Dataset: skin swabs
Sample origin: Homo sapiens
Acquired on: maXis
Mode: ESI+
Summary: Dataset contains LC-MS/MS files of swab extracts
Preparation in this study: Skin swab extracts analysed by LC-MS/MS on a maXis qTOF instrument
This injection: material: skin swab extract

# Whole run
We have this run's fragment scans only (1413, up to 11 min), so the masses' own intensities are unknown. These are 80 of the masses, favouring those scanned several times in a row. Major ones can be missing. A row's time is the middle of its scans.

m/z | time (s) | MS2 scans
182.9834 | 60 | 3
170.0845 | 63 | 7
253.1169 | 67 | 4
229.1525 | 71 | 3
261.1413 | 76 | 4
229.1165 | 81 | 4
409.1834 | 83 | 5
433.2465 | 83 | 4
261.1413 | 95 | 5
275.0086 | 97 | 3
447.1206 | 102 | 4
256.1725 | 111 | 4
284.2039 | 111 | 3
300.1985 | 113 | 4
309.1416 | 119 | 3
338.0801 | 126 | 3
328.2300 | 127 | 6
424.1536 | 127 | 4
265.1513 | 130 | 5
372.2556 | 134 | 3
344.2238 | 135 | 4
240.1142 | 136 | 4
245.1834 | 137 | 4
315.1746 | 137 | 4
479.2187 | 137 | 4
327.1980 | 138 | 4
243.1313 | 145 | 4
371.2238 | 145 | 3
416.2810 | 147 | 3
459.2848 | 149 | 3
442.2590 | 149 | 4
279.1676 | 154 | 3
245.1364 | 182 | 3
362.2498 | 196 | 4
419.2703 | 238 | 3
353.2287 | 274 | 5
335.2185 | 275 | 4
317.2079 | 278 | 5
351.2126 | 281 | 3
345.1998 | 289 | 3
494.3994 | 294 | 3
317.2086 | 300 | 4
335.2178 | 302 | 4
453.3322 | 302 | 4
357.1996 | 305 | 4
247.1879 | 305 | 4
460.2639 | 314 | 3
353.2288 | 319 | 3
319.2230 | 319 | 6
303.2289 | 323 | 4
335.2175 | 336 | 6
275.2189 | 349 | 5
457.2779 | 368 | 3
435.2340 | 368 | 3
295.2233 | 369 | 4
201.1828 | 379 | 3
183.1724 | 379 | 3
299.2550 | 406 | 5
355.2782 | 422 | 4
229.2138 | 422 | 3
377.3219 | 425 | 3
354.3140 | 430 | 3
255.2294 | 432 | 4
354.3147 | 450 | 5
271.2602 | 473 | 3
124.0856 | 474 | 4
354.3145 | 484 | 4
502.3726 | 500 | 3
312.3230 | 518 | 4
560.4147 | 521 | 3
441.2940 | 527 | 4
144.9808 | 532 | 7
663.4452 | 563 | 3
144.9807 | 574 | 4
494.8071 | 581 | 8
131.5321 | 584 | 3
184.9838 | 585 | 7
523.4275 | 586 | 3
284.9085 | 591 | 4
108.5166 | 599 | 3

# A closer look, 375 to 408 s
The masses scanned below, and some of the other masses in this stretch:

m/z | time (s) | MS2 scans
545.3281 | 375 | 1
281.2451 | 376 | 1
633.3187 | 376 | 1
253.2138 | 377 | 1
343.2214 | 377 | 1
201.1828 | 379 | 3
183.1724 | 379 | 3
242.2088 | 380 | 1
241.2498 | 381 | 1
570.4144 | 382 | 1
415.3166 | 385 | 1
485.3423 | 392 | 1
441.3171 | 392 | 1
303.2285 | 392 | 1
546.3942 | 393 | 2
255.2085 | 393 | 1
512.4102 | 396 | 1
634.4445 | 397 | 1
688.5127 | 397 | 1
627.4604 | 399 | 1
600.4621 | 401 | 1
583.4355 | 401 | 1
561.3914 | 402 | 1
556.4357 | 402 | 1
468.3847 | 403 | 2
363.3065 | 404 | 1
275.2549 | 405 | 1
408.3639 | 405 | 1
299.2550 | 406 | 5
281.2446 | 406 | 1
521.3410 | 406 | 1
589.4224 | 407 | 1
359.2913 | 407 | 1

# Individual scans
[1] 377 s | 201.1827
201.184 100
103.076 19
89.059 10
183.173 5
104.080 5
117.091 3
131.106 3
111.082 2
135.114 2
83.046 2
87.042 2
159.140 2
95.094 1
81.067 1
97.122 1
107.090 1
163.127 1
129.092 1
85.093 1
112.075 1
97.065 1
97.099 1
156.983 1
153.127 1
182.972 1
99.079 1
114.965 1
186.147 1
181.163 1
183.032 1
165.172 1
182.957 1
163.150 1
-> Tentative composition C12H25O2+. Confidence 0.83.
Possible structures for C12H24O2 [M+H]+ (probability): 26% Dodecanoic acid, CCCCCCCCCCCC(=O)O; 14% Decyl acetate, CCCCCCCCCCOC(C)=O; 7% Methyl undecanoate, CCCCCCCCCCC(=O)OC; 53% not listed

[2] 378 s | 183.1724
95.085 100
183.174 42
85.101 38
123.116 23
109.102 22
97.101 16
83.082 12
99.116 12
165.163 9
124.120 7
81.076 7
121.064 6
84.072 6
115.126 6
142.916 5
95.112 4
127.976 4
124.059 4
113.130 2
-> Fragments: 95.085 C7H11+, 85.101 C6H13+. Ion formula C12H23O+; adduct and structure open. Confidence 0.98.
Possible structures for C12H24O2 [M+H-H2O]+ (probability): 24% Dodecanoic acid, CCCCCCCCCCCC(=O)O; 76% not listed

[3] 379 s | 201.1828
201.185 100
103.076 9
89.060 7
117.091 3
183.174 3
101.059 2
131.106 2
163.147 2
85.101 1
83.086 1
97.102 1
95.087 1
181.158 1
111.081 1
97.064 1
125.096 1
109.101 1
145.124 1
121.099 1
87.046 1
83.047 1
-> Ion C12H25O2+, likely [M+H]+ of C12H24O2; structure open. Confidence 0.89. Class: Fatty Acyls. A better scan would help confirm this.

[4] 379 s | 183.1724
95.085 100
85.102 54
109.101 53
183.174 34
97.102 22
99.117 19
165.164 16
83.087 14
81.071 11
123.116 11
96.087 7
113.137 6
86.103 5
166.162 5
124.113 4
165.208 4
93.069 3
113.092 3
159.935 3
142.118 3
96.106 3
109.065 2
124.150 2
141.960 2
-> [M+H-H2O]+ of C12H24O2; a weak lead is Dodecanoic acid, CCCCCCCCCCCC(=O)O or something close to it. Confidence 0.52.

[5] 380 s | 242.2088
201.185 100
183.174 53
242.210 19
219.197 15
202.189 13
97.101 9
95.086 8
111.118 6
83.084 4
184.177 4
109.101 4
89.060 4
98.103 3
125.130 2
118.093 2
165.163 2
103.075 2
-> Tentative composition C14H28NO2+. Confidence 0.87.

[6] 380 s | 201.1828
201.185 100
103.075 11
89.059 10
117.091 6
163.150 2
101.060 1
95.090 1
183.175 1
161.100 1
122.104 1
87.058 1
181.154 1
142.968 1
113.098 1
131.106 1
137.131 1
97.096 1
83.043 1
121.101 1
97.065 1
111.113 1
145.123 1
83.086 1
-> Ion C12H25O2+, likely [M+H]+ of C12H24O2; structure open. Confidence 0.93. Class: Fatty Acyls.

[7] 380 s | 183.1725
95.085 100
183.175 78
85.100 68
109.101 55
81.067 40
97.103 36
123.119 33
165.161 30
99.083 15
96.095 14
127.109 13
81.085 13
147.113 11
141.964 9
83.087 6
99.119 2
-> Ion C12H23O+, likely [M+H]+ of C12H22O; structure open. A better scan would help confirm this. Confidence 0.82.
Possible structures for C12H22O [M+H]+ (probability): 9% Geosmin, CC1CCCC2(C)CCCCC12O; 91% not listed

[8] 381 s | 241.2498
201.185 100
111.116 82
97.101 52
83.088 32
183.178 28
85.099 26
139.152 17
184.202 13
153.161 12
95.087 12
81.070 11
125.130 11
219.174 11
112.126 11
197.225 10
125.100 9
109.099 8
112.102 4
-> Tentative composition C16H33O+. A better scan would help confirm this. Much of the strong signal is not assigned to this ion.

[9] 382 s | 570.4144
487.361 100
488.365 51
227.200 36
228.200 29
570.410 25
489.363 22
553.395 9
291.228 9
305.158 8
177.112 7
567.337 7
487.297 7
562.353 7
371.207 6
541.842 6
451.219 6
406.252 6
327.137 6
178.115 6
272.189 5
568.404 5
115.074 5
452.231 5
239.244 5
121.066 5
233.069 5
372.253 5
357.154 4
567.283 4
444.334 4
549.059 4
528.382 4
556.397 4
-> [M+NH4]+ of C28H56O10; a weak lead is CCCCCCCCCCCC(=O)OCCOCCOCCOCCOCCOCCOCCOCCO or something close to it. A better scan would help confirm this. Confidence 0.60.

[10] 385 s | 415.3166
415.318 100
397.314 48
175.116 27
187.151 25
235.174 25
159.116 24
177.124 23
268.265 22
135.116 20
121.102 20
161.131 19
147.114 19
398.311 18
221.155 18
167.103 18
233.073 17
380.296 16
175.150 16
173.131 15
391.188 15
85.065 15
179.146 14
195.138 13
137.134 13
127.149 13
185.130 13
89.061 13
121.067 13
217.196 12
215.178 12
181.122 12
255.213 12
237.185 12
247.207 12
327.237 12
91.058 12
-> Tentative composition C27H43O3+. A better scan would help confirm this. Confidence 0.77.

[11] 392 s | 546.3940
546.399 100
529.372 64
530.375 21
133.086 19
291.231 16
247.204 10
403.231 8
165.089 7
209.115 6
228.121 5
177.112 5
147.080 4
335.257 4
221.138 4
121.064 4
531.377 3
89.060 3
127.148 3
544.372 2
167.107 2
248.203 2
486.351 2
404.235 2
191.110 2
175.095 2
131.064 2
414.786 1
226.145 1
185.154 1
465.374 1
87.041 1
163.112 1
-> Ion C29H56NO8+, likely [M+NH4]+ of C29H52O8; structure open. Confidence 0.85.
Possible structures for C29H52O8 [M+NH4]+ (probability): 21% CCCCCCC(C)(C)c1ccc(OCCOCCOCCOCCOCCOCCOCCO)cc1; 12% CCCCCCCCCc1ccc(OCCOCCOCCOCCOCCOCCOCCO)cc1; 67% not listed

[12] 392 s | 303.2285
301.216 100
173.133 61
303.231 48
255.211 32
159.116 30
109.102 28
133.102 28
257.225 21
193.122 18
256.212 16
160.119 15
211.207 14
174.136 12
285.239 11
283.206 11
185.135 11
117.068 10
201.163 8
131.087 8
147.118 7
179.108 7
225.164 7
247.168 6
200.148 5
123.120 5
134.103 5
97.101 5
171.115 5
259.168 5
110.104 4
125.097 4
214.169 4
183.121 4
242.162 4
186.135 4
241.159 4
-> Fragment formulas: 257.225 C19H29+, 255.211 C19H27+, 173.133 C13H17+, 159.116 C12H15+, 133.102 C10H13+, 109.102 C8H13+. Tentative composition C20H31O2+. Confidence 0.80.

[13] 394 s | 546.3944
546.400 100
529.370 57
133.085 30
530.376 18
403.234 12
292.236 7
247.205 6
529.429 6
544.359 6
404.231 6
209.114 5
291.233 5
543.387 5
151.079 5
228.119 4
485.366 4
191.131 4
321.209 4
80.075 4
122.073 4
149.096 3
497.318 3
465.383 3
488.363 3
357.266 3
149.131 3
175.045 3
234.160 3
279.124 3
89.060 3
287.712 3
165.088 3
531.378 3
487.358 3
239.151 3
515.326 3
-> Ion C29H56NO8+, likely [M+NH4]+ of C29H52O8; structure open. Confidence 0.91. Class: Benzene and substituted derivatives. A better scan would help confirm this.
Possible structures for C29H52O8 [M+NH4]+ (probability): 37% CCCCCCC(C)(C)c1ccc(OCCOCCOCCOCCOCCOCCOCCO)cc1; 8% CCCCCCCCCc1ccc(OCCOCCOCCOCCOCCOCCOCCO)cc1; 3% CCCCCC(C)(CC)c1ccc(OCCOCCOCCOCCOCCOCCOCCO)cc1; 52% not listed

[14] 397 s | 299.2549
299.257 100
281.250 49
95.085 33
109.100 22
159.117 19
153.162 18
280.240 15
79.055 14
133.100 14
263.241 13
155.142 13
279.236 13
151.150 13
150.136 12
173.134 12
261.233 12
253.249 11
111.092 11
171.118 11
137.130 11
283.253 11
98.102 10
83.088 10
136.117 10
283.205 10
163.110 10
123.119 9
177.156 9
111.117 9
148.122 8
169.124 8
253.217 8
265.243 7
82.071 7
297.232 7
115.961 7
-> Tentative composition C18H35O3+. A better scan would help confirm this.

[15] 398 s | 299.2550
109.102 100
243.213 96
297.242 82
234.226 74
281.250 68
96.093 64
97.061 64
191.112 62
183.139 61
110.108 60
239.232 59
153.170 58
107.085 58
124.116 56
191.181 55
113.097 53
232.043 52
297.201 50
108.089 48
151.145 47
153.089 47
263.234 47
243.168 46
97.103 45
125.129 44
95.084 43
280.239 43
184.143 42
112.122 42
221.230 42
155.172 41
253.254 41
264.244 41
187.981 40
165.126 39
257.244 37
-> Tentative composition C18H35O3+. A better scan would help confirm this.

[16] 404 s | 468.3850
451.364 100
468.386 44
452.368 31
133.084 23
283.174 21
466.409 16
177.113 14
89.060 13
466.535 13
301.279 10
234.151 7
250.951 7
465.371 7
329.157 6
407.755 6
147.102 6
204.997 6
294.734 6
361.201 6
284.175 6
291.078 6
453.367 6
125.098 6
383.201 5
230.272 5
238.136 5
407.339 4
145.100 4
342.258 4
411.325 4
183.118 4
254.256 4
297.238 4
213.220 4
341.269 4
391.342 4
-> Tentative composition C24H54NO7+. A better scan would help confirm this. Confidence 0.73.
Possible structures for C24H50O7 [M+NH4]+ (probability): 24% Hexaethylene glycol monododecyl ether, CCCCCCCCCCCCOCCOCCOCCOCCOCCOCCO; 3% CC(C)CC(C)CC(OCCOCCOCCOCCOCCOCCO)C(C)(C)C; 73% not listed

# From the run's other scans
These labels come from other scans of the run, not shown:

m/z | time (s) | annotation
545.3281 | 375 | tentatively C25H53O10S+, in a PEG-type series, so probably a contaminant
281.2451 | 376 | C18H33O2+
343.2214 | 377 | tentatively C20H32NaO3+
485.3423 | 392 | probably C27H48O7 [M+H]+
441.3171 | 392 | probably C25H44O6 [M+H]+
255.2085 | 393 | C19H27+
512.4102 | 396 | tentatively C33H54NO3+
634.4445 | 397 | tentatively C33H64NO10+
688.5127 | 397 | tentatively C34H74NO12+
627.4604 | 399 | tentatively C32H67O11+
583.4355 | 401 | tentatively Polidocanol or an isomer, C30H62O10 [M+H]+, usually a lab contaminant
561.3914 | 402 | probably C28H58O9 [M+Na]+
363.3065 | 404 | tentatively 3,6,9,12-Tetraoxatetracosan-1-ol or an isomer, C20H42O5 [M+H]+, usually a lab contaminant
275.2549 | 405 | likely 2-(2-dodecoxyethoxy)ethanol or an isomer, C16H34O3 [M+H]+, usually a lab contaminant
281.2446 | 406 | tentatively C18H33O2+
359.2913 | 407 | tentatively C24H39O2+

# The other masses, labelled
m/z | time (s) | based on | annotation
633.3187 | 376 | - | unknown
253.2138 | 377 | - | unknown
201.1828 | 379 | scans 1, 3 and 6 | probably C12H24O2 [M+H]+
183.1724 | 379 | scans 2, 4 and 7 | tentatively Dodecanoic acid or an isomer, C12H24O2 [M+H-H2O]+
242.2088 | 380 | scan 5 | tentatively C14H28NO2+
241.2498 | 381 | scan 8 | tentatively C16H33O+ (the spectrum may be mixed)
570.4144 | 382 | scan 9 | tentatively CCCCCCCCCCCC(=O)OCCOCCOCCOCCOCCOCCOCCOCCO or an isomer, C28H56O10 [M+NH4]+, usually a lab contaminant
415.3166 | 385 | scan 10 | tentatively C27H43O3+
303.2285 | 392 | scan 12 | tentatively C20H31O2+
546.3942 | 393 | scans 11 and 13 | probably C29H52O8 [M+NH4]+
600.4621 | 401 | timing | probably [M+NH4]+ of the molecule that gives 583.4355 (tentatively Polidocanol or an isomer), usually a lab contaminant
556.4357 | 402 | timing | probably [M+NH4]+ of the molecule that gives 561.3914 (C28H58O9)
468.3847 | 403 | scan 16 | tentatively C24H54NO7+
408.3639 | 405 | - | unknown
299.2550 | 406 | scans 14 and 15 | tentatively C18H35O3+
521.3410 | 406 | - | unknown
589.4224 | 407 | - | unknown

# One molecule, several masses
- At 401 s, 2 masses probably come from one molecule, tentatively Polidocanol or an isomer (C30H62O10), usually a lab contaminant: 583.4355 [M+H]+ and 600.4621 [M+NH4]+.
- At 402 s, 2 masses probably come from one molecule, C28H58O9: 561.3914 [M+Na]+ and 556.4357 [M+NH4]+.